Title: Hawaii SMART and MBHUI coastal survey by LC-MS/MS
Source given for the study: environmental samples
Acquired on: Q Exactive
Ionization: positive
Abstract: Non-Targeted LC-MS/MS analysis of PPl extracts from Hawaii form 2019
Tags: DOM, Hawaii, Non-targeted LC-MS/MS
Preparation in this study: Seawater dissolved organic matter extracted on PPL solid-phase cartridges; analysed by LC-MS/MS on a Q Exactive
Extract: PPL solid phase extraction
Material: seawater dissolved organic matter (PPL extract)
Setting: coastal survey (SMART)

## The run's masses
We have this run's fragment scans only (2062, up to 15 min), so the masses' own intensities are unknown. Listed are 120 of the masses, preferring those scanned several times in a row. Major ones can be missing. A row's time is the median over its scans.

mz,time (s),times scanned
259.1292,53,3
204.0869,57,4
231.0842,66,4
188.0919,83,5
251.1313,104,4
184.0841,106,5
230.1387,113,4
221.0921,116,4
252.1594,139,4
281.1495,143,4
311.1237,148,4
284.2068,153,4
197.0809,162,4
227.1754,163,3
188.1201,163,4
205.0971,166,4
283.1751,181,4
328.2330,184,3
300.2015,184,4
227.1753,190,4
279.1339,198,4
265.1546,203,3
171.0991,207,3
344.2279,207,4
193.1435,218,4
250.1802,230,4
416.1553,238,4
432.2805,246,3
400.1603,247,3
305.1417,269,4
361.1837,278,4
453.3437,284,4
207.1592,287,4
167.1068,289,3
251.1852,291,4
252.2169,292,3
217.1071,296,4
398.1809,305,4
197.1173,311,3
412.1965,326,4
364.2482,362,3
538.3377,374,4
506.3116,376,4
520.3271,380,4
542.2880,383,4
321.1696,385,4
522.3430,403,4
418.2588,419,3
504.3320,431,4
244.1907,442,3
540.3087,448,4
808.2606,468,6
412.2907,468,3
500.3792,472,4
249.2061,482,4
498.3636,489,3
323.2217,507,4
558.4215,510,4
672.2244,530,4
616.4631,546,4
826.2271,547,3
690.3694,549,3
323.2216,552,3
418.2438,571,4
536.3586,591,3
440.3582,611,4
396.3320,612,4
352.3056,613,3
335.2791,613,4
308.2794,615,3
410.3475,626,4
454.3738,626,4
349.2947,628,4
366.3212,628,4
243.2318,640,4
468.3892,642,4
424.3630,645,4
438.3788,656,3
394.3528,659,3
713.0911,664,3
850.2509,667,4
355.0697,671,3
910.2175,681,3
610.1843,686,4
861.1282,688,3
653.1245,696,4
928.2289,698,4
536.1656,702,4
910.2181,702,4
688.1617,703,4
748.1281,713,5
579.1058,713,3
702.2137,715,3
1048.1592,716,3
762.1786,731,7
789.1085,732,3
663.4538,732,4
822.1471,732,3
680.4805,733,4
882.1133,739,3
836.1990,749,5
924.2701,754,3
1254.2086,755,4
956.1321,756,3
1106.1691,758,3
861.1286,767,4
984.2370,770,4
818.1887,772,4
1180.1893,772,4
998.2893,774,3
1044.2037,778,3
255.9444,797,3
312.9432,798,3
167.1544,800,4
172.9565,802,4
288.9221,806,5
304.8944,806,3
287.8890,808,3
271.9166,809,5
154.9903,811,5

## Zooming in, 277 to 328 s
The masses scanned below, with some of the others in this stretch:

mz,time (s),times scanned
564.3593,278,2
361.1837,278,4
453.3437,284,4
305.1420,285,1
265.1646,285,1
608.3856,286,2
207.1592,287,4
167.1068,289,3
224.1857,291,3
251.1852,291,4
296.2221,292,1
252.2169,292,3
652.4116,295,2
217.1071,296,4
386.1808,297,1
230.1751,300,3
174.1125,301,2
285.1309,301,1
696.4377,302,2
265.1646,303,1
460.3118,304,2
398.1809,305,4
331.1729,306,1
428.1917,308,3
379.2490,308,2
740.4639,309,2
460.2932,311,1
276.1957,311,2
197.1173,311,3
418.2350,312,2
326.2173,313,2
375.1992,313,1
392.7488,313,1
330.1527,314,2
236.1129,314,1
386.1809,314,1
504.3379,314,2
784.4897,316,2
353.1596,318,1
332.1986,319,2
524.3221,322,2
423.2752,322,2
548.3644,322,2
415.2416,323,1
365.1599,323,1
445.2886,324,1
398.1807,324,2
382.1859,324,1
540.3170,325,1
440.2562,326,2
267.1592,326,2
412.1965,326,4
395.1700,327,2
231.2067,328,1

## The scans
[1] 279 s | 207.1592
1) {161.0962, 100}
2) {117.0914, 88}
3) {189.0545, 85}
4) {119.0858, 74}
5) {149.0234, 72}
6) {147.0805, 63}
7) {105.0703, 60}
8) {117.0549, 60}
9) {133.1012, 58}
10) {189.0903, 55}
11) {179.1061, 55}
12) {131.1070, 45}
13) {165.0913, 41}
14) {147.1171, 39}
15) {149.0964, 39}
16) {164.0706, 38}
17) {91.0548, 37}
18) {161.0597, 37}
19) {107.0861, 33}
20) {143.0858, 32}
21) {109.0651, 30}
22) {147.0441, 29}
Composition C10H23O4+; not identified further. This scan alone may not settle the call.

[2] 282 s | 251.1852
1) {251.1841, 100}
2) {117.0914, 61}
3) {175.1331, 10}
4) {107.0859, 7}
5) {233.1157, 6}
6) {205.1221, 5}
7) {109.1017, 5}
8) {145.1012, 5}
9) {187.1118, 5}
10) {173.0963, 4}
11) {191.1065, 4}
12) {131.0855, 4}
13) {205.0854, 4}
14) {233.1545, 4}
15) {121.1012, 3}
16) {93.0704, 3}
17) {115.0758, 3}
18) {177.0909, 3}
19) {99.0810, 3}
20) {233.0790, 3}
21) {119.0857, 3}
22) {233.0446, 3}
Formula candidates: C12H27O5+, score 0.62. Top candidate: [M+H]+ of C12H26O5. Assuming C12H27O5+: peaks explained: 175.1331 C9H19O3+, 131.0855 C10H11+, 121.1012 C9H13+, 119.0857 C9H11+, 117.0914 C6H13O2+, 115.0758 C6H11O2+, 109.1017 C8H13+, 107.0859 C8H11+, 99.0810 C6H11O+, 93.0704 C7H9+. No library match.

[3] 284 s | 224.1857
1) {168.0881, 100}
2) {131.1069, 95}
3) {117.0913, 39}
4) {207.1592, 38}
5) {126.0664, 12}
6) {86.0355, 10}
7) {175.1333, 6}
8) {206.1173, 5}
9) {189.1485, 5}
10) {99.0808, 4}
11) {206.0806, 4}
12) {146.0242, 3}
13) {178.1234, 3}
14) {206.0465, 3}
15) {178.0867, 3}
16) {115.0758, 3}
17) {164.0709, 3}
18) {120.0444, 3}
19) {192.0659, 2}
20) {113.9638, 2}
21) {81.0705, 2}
Ion C10H26NO4+, likely [M+NH4]+ of C10H22O4; structure open. Estimated probability 0.92.
Structure candidates for C10H22O4 [M+NH4]+, most likely first:
3-[3-(3-methoxypropoxy)propoxy]propan-1-ol, COCCCOCCCOCCCO: 0.09
COCC(C)OCC(C)OCC(C)O: 0.04
not listed: 0.87
Peaks:
207.1592 C10H23O4+
189.1485 C10H21O3+
175.1333 C9H19O3+
131.1069 C7H15O2+
117.0913 C6H13O2+
99.0808 C6H11O+

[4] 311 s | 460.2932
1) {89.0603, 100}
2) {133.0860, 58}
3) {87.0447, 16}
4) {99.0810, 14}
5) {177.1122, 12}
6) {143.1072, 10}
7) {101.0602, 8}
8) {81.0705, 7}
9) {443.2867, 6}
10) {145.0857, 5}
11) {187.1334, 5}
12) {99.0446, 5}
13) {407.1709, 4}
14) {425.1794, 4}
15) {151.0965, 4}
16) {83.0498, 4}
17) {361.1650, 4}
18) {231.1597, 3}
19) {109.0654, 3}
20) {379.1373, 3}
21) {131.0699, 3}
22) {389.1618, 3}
By mass alone: 143.1072 C8H15O2+, 133.0860 C6H13O3+, 101.0602 C5H9O2+, 99.0810 C6H11O+, 89.0603 C4H9O2+, 87.0447 C4H7O2+, 81.0705 C6H9+. No formula scored well. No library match.

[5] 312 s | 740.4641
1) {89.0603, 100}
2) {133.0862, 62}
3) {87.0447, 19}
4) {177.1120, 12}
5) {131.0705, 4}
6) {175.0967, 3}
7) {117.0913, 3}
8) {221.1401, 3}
Likely HO-PEG16-OH, OCCOCCOCCOCCOCCOCCOCCOCCOCCOCCOCCOCCOCCOCCOCCOCCO (C32H66O17, [M+NH4]+). Estimated probability 0.84. Likely class: Organooxygen compounds.
Structure candidates for C32H66O17 [M+NH4]+, most likely first:
HO-PEG16-OH, OCCOCCOCCOCCOCCOCCOCCOCCOCCOCCOCCOCCOCCOCCOCCOCCO: 0.84
not listed: 0.16
Peaks:
177.1120 C8H17O4+ (*CCOCCOCCOCCO)
133.0862 C6H13O3+ (*CCOCCOCCO)
89.0603 C4H9O2+ (*CCOCCO)
87.0447 C4H7O2+

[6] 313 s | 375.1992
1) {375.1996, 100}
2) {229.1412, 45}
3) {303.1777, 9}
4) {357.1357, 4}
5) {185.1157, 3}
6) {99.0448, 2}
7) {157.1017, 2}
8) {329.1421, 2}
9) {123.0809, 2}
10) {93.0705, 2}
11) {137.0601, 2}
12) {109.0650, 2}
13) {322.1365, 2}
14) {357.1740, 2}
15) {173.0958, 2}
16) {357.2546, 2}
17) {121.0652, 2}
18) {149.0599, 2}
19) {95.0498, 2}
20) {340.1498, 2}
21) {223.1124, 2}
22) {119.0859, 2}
Ion C16H32NaO8+, likely [M+Na]+ of C16H32O8; structure open. Estimated probability 0.85.
Peaks:
375.1996 C16H32NaO8+ precursor
303.1777 C13H28NaO6+
229.1412 C10H22NaO4+
185.1157 C8H18NaO3+
157.1017 C12H13+
137.0601 C8H9O2+
123.0809 C8H11O+
99.0448 C5H7O2+
93.0705 C7H9+

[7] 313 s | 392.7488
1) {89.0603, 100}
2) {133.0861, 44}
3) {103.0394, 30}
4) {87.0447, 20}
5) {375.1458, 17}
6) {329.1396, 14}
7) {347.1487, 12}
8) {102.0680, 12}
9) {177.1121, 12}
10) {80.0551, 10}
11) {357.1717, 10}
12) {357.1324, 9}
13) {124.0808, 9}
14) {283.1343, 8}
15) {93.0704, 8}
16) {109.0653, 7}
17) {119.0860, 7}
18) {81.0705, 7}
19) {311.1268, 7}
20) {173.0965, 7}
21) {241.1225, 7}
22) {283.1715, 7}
By mass alone: 133.0861 C6H13O3+, 119.0860 C9H11+, 109.0653 C7H9O+, 103.0394 C4H7O3+, 93.0704 C7H9+, 89.0603 C4H9O2+, 87.0447 C4H7O2+, 81.0705 C6H9+. No formula scored well. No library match.

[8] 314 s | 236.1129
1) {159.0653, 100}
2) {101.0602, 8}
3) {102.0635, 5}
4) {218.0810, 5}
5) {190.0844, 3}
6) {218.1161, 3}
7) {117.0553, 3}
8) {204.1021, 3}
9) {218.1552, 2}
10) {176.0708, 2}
Likely triacetin, CC(=O)OCC(COC(C)=O)OC(C)=O (C9H14O6, [M+NH4]+). Estimated probability 0.80.
Structure candidates for C9H14O6 [M+NH4]+, most likely first:
triacetin, CC(=O)OCC(COC(C)=O)OC(C)=O: 0.80
1,1-diacetyloxypropan-2-yl acetate, CC(=O)OC(C)C(OC(C)=O)OC(C)=O: 0.04
not listed: 0.16
Peaks:
159.0653 C7H11O4+
101.0602 C5H9O2+

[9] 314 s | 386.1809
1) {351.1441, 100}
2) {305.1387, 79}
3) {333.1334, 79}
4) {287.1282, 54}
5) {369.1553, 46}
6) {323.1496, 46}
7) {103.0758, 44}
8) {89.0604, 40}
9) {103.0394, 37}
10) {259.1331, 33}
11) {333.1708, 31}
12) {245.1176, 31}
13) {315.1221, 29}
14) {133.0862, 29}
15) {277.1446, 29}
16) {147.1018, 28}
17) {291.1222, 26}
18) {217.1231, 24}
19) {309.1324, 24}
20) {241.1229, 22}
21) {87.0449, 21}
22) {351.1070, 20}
Ion C18H28NO8+, likely [M+NH4]+ of C18H24O8; structure open. Estimated probability 0.95.
Peaks:
369.1553 C18H25O8+
351.1441 C18H23O7+
333.1334 C18H21O6+
323.1496 C17H23O6+
305.1387 C17H21O5+
287.1282 C17H19O4+
277.1446 C16H21O4+
259.1331 C16H19O3+
245.1176 C15H17O3+
241.1229 C16H17O2+
217.1231 C14H17O2+
147.1018 C7H15O3+
133.0862 C6H13O3+
103.0758 C5H11O2+
103.0394 C4H7O3+
89.0604 C4H9O2+
87.0449 C4H7O2+

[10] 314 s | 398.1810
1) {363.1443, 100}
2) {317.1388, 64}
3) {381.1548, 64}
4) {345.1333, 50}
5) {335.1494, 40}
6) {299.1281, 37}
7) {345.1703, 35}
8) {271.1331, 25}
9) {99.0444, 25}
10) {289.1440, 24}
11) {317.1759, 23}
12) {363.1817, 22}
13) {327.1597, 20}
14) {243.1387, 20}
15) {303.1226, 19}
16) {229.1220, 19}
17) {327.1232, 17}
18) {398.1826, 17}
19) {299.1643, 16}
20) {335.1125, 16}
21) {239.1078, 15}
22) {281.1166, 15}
Ion C19H28NO8+, likely [M+NH4]+ of C19H24O8; structure open. Estimated probability 0.97.
Peaks:
398.1826 C19H28NO8+ precursor
381.1548 C19H25O8+
363.1443 C19H23O7+
345.1333 C19H21O6+
335.1494 C18H23O6+
335.1125 C17H19O7+
327.1232 C19H19O5+
317.1388 C18H21O5+
299.1281 C18H19O4+
289.1440 C17H21O4+
271.1331 C17H19O3+
243.1387 C16H19O2+
239.1078 C16H15O2+
99.0444 C5H7O2+

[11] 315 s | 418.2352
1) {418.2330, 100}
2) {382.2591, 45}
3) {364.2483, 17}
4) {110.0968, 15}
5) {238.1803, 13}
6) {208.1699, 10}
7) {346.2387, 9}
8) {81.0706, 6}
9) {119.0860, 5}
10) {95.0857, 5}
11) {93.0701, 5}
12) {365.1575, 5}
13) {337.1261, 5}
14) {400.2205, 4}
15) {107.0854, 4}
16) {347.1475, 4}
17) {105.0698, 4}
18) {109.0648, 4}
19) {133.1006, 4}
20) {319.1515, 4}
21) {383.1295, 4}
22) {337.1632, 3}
Mass differences fit HCl to 382.2591. By mass alone: 119.0860 C9H11+, 110.0968 C7H12N+, 109.0648 C7H9O+, 107.0854 C8H11+, 105.0698 C8H9+, 95.0857 C7H11+, 93.0701 C7H9+, 81.0706 C6H9+. No formula scored well. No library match.

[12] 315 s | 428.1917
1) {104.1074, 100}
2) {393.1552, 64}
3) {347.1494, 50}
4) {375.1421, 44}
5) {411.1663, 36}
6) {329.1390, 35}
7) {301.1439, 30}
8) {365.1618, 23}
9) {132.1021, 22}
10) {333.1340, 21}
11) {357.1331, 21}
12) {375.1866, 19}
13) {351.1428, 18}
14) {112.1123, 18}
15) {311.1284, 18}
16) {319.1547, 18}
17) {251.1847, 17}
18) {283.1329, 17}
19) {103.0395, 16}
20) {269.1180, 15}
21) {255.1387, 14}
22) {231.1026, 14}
Composition C20H30NO9+; not identified further. Estimated probability 0.99.
Peaks:
411.1663 C20H27O9+
393.1552 C20H25O8+
365.1618 C19H25O7+
357.1331 C20H21O6+
347.1494 C19H23O6+
333.1340 C18H21O6+
329.1390 C19H21O5+
319.1547 C18H23O5+
311.1284 C19H19O4+
301.1439 C18H21O4+
283.1329 C18H19O3+
269.1180 C17H17O3+
255.1387 C17H19O2+
231.1026 C14H15O3+
103.0395 C4H7O3+

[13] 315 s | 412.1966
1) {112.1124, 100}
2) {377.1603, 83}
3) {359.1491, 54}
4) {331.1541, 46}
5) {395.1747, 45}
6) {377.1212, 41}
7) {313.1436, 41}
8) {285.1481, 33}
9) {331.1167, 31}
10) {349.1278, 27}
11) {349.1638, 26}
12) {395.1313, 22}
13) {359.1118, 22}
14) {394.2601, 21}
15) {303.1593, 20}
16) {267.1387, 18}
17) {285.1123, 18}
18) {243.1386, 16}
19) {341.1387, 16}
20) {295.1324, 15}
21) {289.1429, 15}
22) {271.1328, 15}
Composition C20H30NO8+; not identified further. Estimated probability 1.00.
Peaks:
377.1603 C20H25O7+
359.1491 C20H23O6+
341.1387 C20H21O5+
331.1541 C19H23O5+
313.1436 C19H21O4+
303.1593 C18H23O4+
285.1123 C17H17O4+
271.1328 C17H19O3+
267.1387 C18H19O2+
243.1386 C16H19O2+

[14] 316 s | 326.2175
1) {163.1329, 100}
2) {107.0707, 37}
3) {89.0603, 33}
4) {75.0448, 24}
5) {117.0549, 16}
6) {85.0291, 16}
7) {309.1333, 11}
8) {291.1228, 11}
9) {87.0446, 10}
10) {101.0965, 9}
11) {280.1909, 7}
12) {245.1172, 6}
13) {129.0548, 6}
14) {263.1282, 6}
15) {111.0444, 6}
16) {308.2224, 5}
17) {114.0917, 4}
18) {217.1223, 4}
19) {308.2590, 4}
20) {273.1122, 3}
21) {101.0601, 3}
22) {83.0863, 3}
Ion C14H32NO7+, likely [M+NH4]+ of C14H28O7; structure open. Estimated probability 0.99.
Structure candidates for C14H28O7 [M+NH4]+, most likely first:
CCCCOCCOCCOC1OC(C)C(O)C(O)C1O (in silico): 0.14
CC(C)COCCOCCOC1OC(C)C(O)C(O)C1O: 0.05
not listed: 0.81
Peaks:
163.1329 C8H19O3+
129.0548 C6H9O3+
117.0549 C5H9O3+
111.0444 C6H7O2+
107.0707 C4H11O3+
101.0965 C6H13O+
89.0603 C4H9O2+
87.0446 C4H7O2+
85.0291 C4H5O2+
75.0448 C3H7O2+

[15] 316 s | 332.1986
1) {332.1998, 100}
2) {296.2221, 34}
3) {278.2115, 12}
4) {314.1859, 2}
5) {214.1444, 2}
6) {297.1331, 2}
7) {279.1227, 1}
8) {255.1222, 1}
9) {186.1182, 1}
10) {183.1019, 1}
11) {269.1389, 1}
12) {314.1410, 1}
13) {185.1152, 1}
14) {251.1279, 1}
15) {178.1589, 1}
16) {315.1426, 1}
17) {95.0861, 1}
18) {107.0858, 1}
Mass differences fit HCl to 296.2221. Formula candidates: C17H31ClNO3+, score 0.12. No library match.

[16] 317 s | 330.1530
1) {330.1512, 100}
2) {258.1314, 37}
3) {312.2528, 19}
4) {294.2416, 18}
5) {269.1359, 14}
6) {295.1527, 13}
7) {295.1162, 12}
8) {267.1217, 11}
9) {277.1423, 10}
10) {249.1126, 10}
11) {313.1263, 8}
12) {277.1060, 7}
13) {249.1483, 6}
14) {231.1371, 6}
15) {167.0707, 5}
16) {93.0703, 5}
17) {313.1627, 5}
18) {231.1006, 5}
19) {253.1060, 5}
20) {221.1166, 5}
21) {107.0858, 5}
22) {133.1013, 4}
Mass differences fit NH3 to 313.1263, H2O + NH3 to 295.1162. By mass alone: 133.1013 C10H13+, 107.0858 C8H11+, 93.0703 C7H9+. No formula scored well. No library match.

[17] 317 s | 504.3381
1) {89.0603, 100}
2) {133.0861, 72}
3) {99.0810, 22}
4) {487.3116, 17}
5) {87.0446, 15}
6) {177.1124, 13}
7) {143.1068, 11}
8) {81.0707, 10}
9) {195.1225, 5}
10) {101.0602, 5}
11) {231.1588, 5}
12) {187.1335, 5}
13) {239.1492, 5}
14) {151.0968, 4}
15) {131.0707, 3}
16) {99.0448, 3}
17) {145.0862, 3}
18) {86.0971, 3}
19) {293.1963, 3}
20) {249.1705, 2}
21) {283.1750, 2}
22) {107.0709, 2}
Ion C22H50NO11+, likely [M+NH4]+ of C22H46O11; structure open. Estimated probability 0.99.
Peaks:
487.3116 C22H47O11+
239.1492 C10H23O6+
231.1588 C12H23O4+
195.1225 C8H19O5+
187.1335 C10H19O3+
177.1124 C8H17O4+
143.1068 C8H15O2+
133.0861 C6H13O3+
101.0602 C5H9O2+
99.0810 C6H11O+
89.0603 C4H9O2+
87.0446 C4H7O2+
81.0707 C6H9+

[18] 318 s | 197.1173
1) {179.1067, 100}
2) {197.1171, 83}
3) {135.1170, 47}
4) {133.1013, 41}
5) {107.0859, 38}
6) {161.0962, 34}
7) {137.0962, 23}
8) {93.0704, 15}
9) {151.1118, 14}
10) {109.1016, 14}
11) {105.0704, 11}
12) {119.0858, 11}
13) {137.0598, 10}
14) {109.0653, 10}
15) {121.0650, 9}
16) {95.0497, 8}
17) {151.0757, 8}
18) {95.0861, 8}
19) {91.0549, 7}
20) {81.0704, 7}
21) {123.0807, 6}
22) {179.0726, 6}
Loliolide, C11H16O3, [M+H]+, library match (level 2). SMILES CC1(C)CC(O)CC2(C)OC(=O)C=C12.
Peaks:
197.1171 C11H17O3+ precursor
179.1067 C11H15O2+
161.0962 C11H13O+
151.1118 C10H15O+
151.0757 C9H11O2+
137.0962 C9H13O+
137.0598 C8H9O2+
135.1170 C10H15+
133.1013 C10H13+
123.0807 C8H11O+
121.0650 C8H9O+
119.0858 C9H11+
109.1016 C8H13+
109.0653 C7H9O+
107.0859 C8H11+
105.0704 C8H9+
95.0861 C7H11+
95.0497 C6H7O+
93.0704 C7H9+
91.0549 C7H7+
81.0704 C6H9+

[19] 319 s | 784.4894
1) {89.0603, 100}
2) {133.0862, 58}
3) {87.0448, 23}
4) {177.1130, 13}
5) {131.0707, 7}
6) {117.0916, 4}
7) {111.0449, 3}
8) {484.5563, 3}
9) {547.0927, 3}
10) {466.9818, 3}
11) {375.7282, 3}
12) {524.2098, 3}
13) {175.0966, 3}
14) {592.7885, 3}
Likely HO-PEG17-OH, OCCOCCOCCOCCOCCOCCOCCOCCOCCOCCOCCOCCOCCOCCOCCOCCOCCO (C34H70O18, [M+NH4]+). Estimated probability 0.87.
Structure candidates for C34H70O18 [M+NH4]+, most likely first:
HO-PEG17-OH, OCCOCCOCCOCCOCCOCCOCCOCCOCCOCCOCCOCCOCCOCCOCCOCCOCCO: 0.87
not listed: 0.13
Peaks:
177.1130 C8H17O4+ (*CCOCCOCCOCCO)
133.0862 C6H13O3+ (*CCOCCOCCO)
131.0707 C6H11O3+
117.0916 C6H13O2+
89.0603 C4H9O2+ (*CCOCCO)
87.0448 C4H7O2+

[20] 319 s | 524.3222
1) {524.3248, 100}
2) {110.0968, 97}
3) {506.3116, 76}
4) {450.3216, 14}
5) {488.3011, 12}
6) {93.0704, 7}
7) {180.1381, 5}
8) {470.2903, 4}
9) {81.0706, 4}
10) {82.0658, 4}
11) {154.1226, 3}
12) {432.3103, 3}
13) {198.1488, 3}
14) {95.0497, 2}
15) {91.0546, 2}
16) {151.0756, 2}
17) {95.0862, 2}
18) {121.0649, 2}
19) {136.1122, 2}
Composition C28H46NO8+; not identified further. Estimated probability 0.99.
Peaks:
524.3248 C28H46NO8+ precursor
506.3116 C28H44NO7+
488.3011 C28H42NO6+
470.2903 C28H40NO5+
450.3216 C26H44NO5+
180.1381 C11H18NO+
110.0968 C7H12N+
93.0704 C7H9+
81.0706 C6H9+

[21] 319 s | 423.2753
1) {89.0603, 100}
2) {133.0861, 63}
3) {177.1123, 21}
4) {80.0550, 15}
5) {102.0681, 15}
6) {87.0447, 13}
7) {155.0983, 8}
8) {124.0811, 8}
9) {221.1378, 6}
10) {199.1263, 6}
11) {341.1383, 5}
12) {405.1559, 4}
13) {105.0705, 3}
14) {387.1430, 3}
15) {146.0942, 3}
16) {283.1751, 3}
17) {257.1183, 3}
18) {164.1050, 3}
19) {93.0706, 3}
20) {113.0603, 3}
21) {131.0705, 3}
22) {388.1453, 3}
By mass alone: 133.0861 C6H13O3+, 89.0603 C4H9O2+, 87.0447 C4H7O2+. Formula candidates: C24H39O6+, score 0.15. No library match.

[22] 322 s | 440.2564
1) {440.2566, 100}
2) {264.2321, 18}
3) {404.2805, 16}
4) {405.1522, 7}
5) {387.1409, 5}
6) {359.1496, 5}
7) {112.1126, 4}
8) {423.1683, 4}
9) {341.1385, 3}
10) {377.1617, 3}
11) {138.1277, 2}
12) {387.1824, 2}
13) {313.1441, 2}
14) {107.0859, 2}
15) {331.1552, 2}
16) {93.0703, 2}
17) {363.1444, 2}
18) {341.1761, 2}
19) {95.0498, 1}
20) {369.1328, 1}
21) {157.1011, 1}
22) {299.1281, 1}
Mass differences fit HCl to 404.2805. By mass alone: 157.1011 C12H13+, 138.1277 C9H16N+, 112.1126 C7H14N+, 107.0859 C8H11+, 95.0498 C6H7O+, 93.0703 C7H9+. No formula scored well. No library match.

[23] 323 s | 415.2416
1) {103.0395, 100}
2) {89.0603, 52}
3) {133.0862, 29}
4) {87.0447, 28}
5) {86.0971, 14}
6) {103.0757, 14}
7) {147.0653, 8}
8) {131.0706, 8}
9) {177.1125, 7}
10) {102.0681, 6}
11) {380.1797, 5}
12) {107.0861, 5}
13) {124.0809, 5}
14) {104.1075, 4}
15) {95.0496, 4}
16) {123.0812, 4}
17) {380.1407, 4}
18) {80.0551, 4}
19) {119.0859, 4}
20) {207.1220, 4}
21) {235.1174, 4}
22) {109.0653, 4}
By mass alone: 133.0862 C6H13O3+, 131.0706 C6H11O3+, 103.0757 C5H11O2+, 103.0395 C4H7O3+, 89.0603 C4H9O2+, 87.0447 C4H7O2+, 86.0971 C5H12N+. No formula scored well. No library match.

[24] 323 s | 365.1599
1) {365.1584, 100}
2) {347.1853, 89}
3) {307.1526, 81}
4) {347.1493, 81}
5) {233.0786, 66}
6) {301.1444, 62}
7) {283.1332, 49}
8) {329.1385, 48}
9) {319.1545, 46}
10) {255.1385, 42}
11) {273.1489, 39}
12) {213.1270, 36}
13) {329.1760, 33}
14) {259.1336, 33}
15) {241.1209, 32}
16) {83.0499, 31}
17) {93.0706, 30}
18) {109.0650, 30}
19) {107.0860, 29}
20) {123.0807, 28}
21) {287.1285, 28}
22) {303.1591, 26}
Ion C19H25O7+, likely [M+H]+ of C19H24O7; structure open. This scan alone may not settle the call. Estimated probability 0.81.
Peaks:
365.1584 C19H25O7+ precursor
347.1493 C19H23O6+
329.1385 C19H21O5+
319.1545 C18H23O5+
303.1591 C18H23O4+
301.1444 C18H21O4+
287.1285 C17H19O4+
283.1332 C18H19O3+
273.1489 C17H21O3+
259.1336 C16H19O3+
255.1385 C17H19O2+
123.0807 C8H11O+
109.0650 C7H9O+
107.0860 C8H11+
93.0706 C7H9+
83.0499 C5H7O+

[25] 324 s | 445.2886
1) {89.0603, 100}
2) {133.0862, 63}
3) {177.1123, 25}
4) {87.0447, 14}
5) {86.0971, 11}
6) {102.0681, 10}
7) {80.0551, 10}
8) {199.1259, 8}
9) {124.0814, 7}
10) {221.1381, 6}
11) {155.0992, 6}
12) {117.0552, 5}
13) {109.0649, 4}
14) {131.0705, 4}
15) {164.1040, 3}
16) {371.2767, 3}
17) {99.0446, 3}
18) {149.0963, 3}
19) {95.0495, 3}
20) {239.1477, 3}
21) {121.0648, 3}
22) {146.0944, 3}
By mass alone: 133.0862 C6H13O3+, 117.0552 C5H9O3+, 89.0603 C4H9O2+, 87.0447 C4H7O2+, 86.0971 C5H12N+. No formula scored well. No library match.

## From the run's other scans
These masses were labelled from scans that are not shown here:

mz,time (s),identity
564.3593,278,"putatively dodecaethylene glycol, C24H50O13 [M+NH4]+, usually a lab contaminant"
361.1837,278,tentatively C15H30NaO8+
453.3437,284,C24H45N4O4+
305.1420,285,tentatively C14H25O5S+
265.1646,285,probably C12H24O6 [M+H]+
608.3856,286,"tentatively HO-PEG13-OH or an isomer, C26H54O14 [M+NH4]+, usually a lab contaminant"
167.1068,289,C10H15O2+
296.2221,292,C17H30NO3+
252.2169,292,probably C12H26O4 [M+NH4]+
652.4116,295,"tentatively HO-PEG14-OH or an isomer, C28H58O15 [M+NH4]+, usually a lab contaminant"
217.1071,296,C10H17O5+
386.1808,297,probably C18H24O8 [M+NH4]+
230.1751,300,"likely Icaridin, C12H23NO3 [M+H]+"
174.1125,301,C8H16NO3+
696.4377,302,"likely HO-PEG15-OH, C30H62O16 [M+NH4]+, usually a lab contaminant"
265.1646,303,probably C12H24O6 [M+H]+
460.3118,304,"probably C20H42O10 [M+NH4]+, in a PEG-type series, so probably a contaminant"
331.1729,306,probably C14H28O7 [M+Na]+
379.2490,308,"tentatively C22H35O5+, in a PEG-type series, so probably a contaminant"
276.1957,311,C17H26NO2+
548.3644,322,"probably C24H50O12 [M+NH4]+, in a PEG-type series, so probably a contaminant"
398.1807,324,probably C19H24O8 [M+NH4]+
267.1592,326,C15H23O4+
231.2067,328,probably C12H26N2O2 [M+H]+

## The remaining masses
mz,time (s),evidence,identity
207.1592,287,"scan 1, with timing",probably [M+H]+ of the molecule that gives 224.1857 (C10H22O4)
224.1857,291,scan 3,probably C10H22O4 [M+NH4]+
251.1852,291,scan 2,unlabelled
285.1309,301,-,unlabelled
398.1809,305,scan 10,probably C19H24O8 [M+NH4]+
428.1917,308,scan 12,C20H30NO9+
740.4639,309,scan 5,"likely HO-PEG16-OH, C32H66O17 [M+NH4]+, usually a lab contaminant"
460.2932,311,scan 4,unlabelled
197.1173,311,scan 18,"putatively Loliolide, C11H16O3 [M+H]+"
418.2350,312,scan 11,unlabelled
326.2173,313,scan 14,probably C14H28O7 [M+NH4]+
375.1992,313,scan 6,probably C16H32O8 [M+Na]+
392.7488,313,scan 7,unlabelled
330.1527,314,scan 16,unlabelled
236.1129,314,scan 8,"likely triacetin, C9H14O6 [M+NH4]+"
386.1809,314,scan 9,probably C18H24O8 [M+NH4]+
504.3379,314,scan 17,"probably C22H46O11 [M+NH4]+, in a PEG-type series, so probably a contaminant"
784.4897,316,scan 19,"likely HO-PEG17-OH, C34H70O18 [M+NH4]+, usually a lab contaminant"
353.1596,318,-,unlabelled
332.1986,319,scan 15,unlabelled
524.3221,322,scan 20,C28H46NO8+
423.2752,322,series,"probably an ethoxylated polymer, in a series 44.026 Da apart in neutral mass"
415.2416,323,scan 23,unlabelled
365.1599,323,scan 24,probably C19H24O7 [M+H]+
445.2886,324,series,"probably an ethoxylated polymer, in a series 44.026 Da apart in neutral mass"
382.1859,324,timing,probably [M+NH4]+ of the molecule that gives 365.1599 (C19H24O7)
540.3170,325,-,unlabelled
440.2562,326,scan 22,unlabelled
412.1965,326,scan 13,C20H30NO8+
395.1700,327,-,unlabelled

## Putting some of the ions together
- At 291 s, 2 masses probably come from one molecule, C10H22O4: 224.1857 [M+NH4]+ and 207.1592 [M+H]+.
- At 323 s, 2 masses probably come from one molecule, C19H24O7: 365.1599 [M+H]+ and 382.1859 [M+NH4]+.